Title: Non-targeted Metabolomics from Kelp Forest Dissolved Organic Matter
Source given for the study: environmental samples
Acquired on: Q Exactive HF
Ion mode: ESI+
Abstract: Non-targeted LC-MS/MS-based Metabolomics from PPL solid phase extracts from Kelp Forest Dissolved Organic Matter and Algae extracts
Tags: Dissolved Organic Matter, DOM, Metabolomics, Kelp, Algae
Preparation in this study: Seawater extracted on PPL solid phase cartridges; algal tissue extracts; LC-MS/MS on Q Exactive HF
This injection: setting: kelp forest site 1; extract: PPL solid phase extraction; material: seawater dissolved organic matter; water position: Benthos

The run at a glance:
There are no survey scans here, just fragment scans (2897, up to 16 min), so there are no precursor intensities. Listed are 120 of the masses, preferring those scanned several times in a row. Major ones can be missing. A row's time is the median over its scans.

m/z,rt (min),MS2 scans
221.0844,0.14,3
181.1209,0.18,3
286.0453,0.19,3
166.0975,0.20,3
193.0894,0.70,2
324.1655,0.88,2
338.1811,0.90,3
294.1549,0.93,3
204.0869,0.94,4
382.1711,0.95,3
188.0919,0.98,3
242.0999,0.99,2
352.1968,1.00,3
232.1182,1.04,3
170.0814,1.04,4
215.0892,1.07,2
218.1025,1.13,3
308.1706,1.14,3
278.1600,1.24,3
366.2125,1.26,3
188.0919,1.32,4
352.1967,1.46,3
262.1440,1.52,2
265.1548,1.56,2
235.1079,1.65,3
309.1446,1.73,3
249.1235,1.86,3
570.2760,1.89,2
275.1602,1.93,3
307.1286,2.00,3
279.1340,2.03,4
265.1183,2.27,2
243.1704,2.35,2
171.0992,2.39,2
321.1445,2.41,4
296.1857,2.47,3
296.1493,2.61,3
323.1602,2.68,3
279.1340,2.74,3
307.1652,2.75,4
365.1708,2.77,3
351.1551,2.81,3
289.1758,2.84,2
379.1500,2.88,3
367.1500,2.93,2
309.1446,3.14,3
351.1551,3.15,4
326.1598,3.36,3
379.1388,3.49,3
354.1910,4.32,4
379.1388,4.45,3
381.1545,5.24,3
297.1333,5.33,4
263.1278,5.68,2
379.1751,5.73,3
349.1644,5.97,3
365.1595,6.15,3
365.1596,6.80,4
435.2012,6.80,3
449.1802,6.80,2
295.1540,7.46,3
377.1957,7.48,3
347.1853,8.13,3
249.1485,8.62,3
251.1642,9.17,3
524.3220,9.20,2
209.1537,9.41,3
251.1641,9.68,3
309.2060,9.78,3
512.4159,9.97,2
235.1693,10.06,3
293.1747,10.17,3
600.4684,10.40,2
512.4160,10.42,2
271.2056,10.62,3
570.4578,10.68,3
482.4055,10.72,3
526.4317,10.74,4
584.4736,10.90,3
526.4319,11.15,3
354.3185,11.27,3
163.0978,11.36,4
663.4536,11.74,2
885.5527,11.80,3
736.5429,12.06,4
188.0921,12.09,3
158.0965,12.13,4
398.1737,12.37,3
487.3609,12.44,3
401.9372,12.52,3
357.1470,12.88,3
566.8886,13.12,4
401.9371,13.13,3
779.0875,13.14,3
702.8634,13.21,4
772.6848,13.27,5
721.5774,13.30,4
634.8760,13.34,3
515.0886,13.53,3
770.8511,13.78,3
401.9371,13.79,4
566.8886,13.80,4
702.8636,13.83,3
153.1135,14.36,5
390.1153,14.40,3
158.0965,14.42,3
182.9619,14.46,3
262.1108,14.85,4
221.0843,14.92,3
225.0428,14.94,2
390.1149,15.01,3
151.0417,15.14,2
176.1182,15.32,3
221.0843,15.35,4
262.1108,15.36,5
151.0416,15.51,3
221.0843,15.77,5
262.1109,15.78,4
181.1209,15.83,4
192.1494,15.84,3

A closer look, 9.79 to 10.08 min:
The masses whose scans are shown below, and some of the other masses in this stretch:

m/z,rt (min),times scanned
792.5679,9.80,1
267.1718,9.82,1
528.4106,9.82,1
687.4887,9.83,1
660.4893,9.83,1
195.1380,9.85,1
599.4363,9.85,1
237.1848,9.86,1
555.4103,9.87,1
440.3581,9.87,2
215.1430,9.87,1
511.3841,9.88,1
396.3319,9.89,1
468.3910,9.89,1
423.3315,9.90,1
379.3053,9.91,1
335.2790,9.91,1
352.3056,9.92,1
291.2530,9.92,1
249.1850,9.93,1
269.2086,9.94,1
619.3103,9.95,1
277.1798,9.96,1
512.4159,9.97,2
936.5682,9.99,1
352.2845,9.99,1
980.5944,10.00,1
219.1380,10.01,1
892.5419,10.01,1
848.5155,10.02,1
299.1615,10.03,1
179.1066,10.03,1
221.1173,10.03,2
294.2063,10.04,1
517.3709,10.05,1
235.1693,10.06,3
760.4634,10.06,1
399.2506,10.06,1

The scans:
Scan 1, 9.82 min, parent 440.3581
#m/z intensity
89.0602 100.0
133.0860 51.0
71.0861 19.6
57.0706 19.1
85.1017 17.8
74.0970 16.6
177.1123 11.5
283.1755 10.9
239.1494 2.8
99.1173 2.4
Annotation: Tentatively CCCCCCCCCCOCCOCCOCCOCCOCCOCCO or a related isomer (C22H46O7, [M+NH4]+). (p = 0.63). Likely class: Organooxygen compounds.
Fragment ions: 57.0706 = C4H9+; 71.0861 = C5H11+; 85.1017 = C6H13+; 89.0602 = C4H9O2+; 133.0860 = C6H13O3+; 177.1123 = C8H17O4+; 283.1755 = C12H27O7+ (C10H23N lost)

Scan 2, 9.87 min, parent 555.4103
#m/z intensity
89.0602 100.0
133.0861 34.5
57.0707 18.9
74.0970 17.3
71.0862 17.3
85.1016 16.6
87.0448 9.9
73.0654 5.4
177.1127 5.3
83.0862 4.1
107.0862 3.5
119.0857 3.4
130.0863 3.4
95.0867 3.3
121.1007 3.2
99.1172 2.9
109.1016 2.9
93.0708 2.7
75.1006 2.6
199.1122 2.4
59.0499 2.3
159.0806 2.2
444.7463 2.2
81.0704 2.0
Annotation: Tentatively CCCCCCCCCCOCCOCCOCCOCCOCCOCCOCCOCCOCCO or a related isomer (C28H58O10, [M+H]+). (p = 0.51). Likely class: Organooxygen compounds.
Fragment ions: 57.0707 = C4H9+; 71.0862 = C5H11+; 73.0654 = C4H9O+; 83.0862 = C6H11+; 85.1016 = C6H13+; 87.0448 = C4H7O2+; 89.0602 = C4H9O2+; 133.0861 = C6H13O3+; 177.1127 = C8H17O4+

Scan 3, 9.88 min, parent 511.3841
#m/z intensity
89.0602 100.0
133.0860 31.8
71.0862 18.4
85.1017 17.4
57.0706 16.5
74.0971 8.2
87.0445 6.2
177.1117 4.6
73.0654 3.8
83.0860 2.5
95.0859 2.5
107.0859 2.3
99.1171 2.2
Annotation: Tentatively CCCCCCCCCCOCCOCCOCCOCCOCCOCCOCCOCCO or a related isomer (C26H54O9, [M+H]+). (p = 0.61). Likely class: Organooxygen compounds.
Fragment ions: 57.0706 = C4H9+; 71.0862 = C5H11+; 85.1017 = C6H13+; 87.0445 = C4H7O2+; 89.0602 = C4H9O2+; 133.0860 = C6H13O3+; 177.1117 = C8H17O4+

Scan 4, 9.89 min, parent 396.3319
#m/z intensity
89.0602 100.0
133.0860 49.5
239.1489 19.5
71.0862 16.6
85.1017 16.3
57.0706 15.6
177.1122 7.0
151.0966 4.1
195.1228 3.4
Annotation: Tentatively 2-[2-[2-[2-(2-decoxyethoxy)ethoxy]ethoxy]ethoxy]ethanol, CCCCCCCCCCOCCOCCOCCOCCOCCO or a related isomer (C20H42O6, [M+NH4]+). (p = 0.52). Likely class: Organooxygen compounds.
Fragment ions: 57.0706 = C4H9+; 71.0862 = C5H11+; 85.1017 = C6H13+; 89.0602 = C4H9O2+; 133.0860 = C6H13O3+; 151.0966 = C6H15O4+; 177.1122 = C8H17O4+; 239.1489 = C10H23O6+ (C10H23N lost)

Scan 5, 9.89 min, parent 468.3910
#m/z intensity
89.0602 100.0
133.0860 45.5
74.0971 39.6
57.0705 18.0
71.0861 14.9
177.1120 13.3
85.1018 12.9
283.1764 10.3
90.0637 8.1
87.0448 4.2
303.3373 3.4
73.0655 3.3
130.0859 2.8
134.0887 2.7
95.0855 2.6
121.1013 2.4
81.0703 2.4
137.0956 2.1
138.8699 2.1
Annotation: Ion formula probably C24H54NO7+. (p = 0.77). Likely class: Organooxygen compounds.
Fragment ions: 57.0705 = C4H9+; 71.0861 = C5H11+; 85.1018 = C6H13+; 87.0448 = C4H7O2+; 283.1764 = C12H27O7+ (C12H27N lost)

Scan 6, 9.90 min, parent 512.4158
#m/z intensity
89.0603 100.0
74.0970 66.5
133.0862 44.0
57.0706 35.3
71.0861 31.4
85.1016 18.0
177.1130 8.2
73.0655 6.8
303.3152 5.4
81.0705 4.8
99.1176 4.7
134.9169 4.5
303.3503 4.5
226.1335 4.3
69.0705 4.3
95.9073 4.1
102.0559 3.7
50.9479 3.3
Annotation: Ion formula probably C26H58NO8+. (p = 0.89). Likely class: Organooxygen compounds.
Fragment ions: 57.0706 = C4H9+; 69.0705 = C5H9+; 71.0861 = C5H11+; 73.0655 = C4H9O+; 81.0705 = C6H9+; 85.1016 = C6H13+; 89.0603 = C4H9O2+; 99.1176 = C7H15+; 133.0862 = C6H13O3+; 177.1130 = C8H17O4+

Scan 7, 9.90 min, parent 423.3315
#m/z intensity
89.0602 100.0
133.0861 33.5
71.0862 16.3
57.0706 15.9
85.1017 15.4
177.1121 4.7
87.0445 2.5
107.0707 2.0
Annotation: Elutes with scan 1, and together they fit one molecule, C22H46O7, as [M+NH4]+ there and [M+H]+ here. Tentatively CCCCCCCCCCOCCOCCOCCOCCOCCOCCO or a related isomer (C22H46O7, [M+H]+). (p = 0.60). Likely class: Organooxygen compounds.
Fragment ions: 57.0706 = C4H9+; 71.0862 = C5H11+; 85.1017 = C6H13+; 89.0602 = C4H9O2+; 133.0861 = C6H13O3+; 177.1121 = C8H17O4+

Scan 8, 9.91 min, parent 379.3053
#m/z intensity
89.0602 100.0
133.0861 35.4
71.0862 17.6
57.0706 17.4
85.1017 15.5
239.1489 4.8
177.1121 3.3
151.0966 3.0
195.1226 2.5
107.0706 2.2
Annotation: Elutes with scan 4, and together they fit one molecule, C20H42O6, as [M+NH4]+ there and [M+H]+ here. Tentatively 2-[2-[2-[2-(2-decoxyethoxy)ethoxy]ethoxy]ethoxy]ethanol, CCCCCCCCCCOCCOCCOCCOCCOCCO or a related isomer (C20H42O6, [M+H]+). (p = 0.63).
Fragment ions: 57.0706 = C4H9+; 71.0862 = C5H11+; 85.1017 = C6H13+; 89.0602 = C4H9O2+; 133.0861 = C6H13O3+; 239.1489 = C10H23O6+ (C10H20 lost)

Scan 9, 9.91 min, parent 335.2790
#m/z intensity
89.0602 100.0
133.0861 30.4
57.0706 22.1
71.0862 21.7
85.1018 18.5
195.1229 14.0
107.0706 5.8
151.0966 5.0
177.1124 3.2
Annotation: Tentatively 2-[2-[2-(2-decoxyethoxy)ethoxy]ethoxy]ethanol, CCCCCCCCCCOCCOCCOCCOCCO or a related isomer (C18H38O5, [M+H]+). (p = 0.70).
Fragment ions: 57.0706 = C4H9+; 71.0862 = C5H11+; 85.1018 = C6H13+; 107.0706 = C4H11O3+; 151.0966 = C6H15O4+ (C12H24O lost); 195.1229 = C8H19O5+ (C10H20 lost)

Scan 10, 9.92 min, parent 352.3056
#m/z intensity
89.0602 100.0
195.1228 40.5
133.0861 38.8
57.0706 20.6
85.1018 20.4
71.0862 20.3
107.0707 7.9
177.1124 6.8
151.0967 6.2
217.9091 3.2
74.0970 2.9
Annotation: Comes out with scan 9, and together they fit one molecule, C18H38O5, as [M+H]+ there and [M+NH4]+ here. Tentatively 2-[2-[2-(2-decoxyethoxy)ethoxy]ethoxy]ethanol, CCCCCCCCCCOCCOCCOCCOCCO or a related isomer (C18H38O5, [M+NH4]+). (p = 0.58). Likely class: Organooxygen compounds.
Fragment ions: 57.0706 = C4H9+; 71.0862 = C5H11+; 85.1018 = C6H13+; 107.0707 = C4H11O3+; 151.0967 = C6H15O4+; 195.1228 = C8H19O5+ (C10H23N lost)

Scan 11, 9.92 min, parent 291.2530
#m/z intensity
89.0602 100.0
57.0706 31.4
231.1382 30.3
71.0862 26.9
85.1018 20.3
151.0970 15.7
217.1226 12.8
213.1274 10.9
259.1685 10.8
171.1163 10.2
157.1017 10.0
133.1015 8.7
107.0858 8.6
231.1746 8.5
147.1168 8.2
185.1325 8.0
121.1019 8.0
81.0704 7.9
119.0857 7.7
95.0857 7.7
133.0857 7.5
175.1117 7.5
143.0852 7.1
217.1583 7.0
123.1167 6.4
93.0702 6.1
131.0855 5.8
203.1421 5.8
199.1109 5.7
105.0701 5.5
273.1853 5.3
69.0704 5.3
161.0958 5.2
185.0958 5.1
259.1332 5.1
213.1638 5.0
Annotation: Likely formula C16H34O4 ([M+H]+, ion C16H35O4+). (p = 0.71). Likely class: Organooxygen compounds.
Fragment ions: 57.0706 = C4H9+; 69.0704 = C5H9+; 71.0862 = C5H11+; 81.0704 = C6H9+; 85.1018 = C6H13+; 93.0702 = C7H9+; 95.0857 = C7H11+; 105.0701 = C8H9+; 107.0858 = C8H11+; 119.0857 = C9H11+; 121.1019 = C9H13+; 123.1167 = C9H15+; 133.1015 = C10H13+; 147.1168 = C11H15+; 151.0970 = C6H15O4+ (C10H20 lost)

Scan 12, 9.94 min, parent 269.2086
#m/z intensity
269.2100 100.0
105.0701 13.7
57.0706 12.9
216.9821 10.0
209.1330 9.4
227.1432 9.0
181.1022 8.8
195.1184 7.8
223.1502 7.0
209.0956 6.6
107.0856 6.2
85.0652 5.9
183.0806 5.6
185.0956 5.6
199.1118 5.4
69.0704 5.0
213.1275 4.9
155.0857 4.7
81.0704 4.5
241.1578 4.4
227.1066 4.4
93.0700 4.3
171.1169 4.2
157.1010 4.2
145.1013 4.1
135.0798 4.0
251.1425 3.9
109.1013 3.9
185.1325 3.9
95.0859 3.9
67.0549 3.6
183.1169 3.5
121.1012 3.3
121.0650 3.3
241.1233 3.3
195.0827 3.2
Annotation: Ion formula probably C14H30NaO3+. This ion alone may not settle the call.

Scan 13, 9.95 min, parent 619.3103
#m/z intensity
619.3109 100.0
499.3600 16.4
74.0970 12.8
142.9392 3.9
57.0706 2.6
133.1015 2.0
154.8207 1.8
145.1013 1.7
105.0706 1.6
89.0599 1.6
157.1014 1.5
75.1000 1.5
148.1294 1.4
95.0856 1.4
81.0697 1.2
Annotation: Fragments with one fitting formula: 157.1014 C12H13+, 145.1013 C11H13+, 133.1015 C10H13+, 95.0856 C7H11+, 89.0599 C4H9O2+, 81.0697 C6H9+, 74.0970 C4H12N+.

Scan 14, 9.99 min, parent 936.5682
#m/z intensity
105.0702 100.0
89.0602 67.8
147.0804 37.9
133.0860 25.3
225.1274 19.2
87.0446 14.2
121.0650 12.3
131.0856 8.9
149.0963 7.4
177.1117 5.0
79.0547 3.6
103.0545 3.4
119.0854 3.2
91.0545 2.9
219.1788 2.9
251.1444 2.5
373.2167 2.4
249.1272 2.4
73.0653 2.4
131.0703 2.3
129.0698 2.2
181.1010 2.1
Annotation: Ion formula probably C50H82NO15+. (p = 0.53).
Fragment ions: 87.0446 = C4H7O2+; 89.0602 = C4H9O2+; 105.0702 = C8H9+; 121.0650 = C8H9O+; 131.0856 = C10H11+; 133.0860 = C6H13O3+; 147.0804 = C10H11O+; 149.0963 = C10H13O+; 177.1117 = C8H17O4+; 225.1274 = C16H17O+

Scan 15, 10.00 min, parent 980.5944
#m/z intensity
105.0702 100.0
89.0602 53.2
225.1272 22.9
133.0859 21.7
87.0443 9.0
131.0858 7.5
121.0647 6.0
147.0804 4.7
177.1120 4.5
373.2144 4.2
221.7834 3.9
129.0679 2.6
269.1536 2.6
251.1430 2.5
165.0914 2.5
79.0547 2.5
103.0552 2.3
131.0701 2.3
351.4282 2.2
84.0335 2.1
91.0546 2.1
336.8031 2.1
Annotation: Fragments with one fitting formula: 133.0859 C6H13O3+, 131.0858 C10H11+, 121.0647 C8H9O+, 105.0702 C8H9+, 89.0602 C4H9O2+, 87.0443 C4H7O2+.

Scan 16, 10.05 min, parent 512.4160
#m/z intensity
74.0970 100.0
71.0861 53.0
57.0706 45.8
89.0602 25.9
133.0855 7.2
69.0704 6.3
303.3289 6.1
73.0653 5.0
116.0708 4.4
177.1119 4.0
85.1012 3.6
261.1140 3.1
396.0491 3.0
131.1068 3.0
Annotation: Ion formula probably C26H58NO8+. (p = 0.89).
Fragment ions: 57.0706 = C4H9+; 69.0704 = C5H9+; 71.0861 = C5H11+; 73.0653 = C4H9O+; 89.0602 = C4H9O2+; 133.0855 = C6H13O3+; 177.1119 = C8H17O4+

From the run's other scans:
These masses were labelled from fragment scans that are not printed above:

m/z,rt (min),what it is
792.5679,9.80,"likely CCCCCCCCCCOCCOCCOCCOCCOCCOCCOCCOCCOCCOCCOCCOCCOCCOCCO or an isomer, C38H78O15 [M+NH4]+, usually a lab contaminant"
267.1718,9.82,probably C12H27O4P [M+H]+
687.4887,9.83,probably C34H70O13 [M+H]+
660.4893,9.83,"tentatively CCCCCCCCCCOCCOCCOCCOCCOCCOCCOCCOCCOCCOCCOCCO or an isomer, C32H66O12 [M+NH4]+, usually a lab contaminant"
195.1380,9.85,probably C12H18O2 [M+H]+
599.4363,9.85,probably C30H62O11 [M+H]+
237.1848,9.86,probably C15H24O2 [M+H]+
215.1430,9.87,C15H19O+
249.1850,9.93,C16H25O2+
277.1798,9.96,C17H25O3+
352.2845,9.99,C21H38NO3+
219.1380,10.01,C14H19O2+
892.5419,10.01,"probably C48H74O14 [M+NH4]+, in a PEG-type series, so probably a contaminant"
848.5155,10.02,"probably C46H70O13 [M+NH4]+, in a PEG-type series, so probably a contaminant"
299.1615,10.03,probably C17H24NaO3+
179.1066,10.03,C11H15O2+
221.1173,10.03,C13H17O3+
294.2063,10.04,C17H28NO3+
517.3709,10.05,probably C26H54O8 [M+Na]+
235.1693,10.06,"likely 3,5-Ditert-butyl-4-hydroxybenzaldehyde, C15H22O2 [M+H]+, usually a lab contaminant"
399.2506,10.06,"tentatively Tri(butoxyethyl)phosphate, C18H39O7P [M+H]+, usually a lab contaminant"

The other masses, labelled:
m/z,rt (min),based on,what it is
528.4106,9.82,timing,"probably [M+NH4]+ of the molecule that gives 511.3841 (tentatively CCCCCCCCCCOCCOCCOCCOCCOCCOCCOCCOCCO or an isomer), usually a lab contaminant"
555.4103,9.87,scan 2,"tentatively CCCCCCCCCCOCCOCCOCCOCCOCCOCCOCCOCCOCCO or an isomer, C28H58O10 [M+H]+, usually a lab contaminant"
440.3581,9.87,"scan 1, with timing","probably [M+NH4]+ of the molecule that gives 423.3315 (tentatively CCCCCCCCCCOCCOCCOCCOCCOCCOCCO or an isomer), usually a lab contaminant"
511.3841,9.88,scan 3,"tentatively CCCCCCCCCCOCCOCCOCCOCCOCCOCCOCCOCCO or an isomer, C26H54O9 [M+H]+, usually a lab contaminant"
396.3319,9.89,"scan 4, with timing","probably [M+NH4]+ of the molecule that gives 379.3053 (C20H42O6), usually a lab contaminant"
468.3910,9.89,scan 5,"tentatively C24H54NO7+, in a PEG-type series, so probably a contaminant"
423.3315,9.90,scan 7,"tentatively CCCCCCCCCCOCCOCCOCCOCCOCCOCCO or an isomer, C22H46O7 [M+H]+, usually a lab contaminant"
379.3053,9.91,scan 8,"tentatively 2-[2-[2-[2-(2-decoxyethoxy)ethoxy]ethoxy]ethoxy]ethanol or an isomer, C20H42O6 [M+H]+, usually a lab contaminant"
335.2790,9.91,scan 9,"tentatively 2-[2-[2-(2-decoxyethoxy)ethoxy]ethoxy]ethanol or an isomer, C18H38O5 [M+H]+, usually a lab contaminant"
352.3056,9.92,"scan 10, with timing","probably [M+NH4]+ of the molecule that gives 335.2790 (C18H38O5), usually a lab contaminant"
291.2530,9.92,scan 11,probably C16H34O4 [M+H]+
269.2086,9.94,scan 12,tentatively C14H30NaO3+
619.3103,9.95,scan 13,unlabelled
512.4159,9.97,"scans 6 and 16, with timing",probably [M+NH4]+ of the molecule that gives 517.3709 (C26H54O8)
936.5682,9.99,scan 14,"tentatively C50H82NO15+, in a PEG-type series, so probably a contaminant"
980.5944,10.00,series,"probably a PEG-type polymer or detergent, one of a series 44.026 Da apart in neutral mass"
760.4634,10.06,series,"probably a PEG-type polymer or detergent, one of a series 44.026 Da apart in neutral mass"

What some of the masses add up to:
- At 9.88 min, 2 masses probably come from one molecule, tentatively CCCCCCCCCCOCCOCCOCCOCCOCCOCCOCCOCCO or an isomer (C26H54O9), usually a lab contaminant: 511.3841 [M+H]+ and 528.4106 [M+NH4]+.
- At 9.90 min, 2 masses probably come from one molecule, tentatively CCCCCCCCCCOCCOCCOCCOCCOCCOCCO or an isomer (C22H46O7), usually a lab contaminant: 423.3315 [M+H]+ and 440.3581 [M+NH4]+.
- At 9.91 min, 2 masses probably come from one molecule, tentatively 2-[2-[2-[2-(2-decoxyethoxy)ethoxy]ethoxy]ethoxy]ethanol or an isomer (C20H42O6), usually a lab contaminant: 379.3053 [M+H]+ and 396.3319 [M+NH4]+.
- At 9.91 min, 2 masses probably come from one molecule, tentatively 2-[2-[2-(2-decoxyethoxy)ethoxy]ethoxy]ethanol or an isomer (C18H38O5), usually a lab contaminant: 335.2790 [M+H]+ and 352.3056 [M+NH4]+.
- At 10.05 min, 2 masses probably come from one molecule, C26H54O8: 517.3709 [M+Na]+ and 512.4159 [M+NH4]+.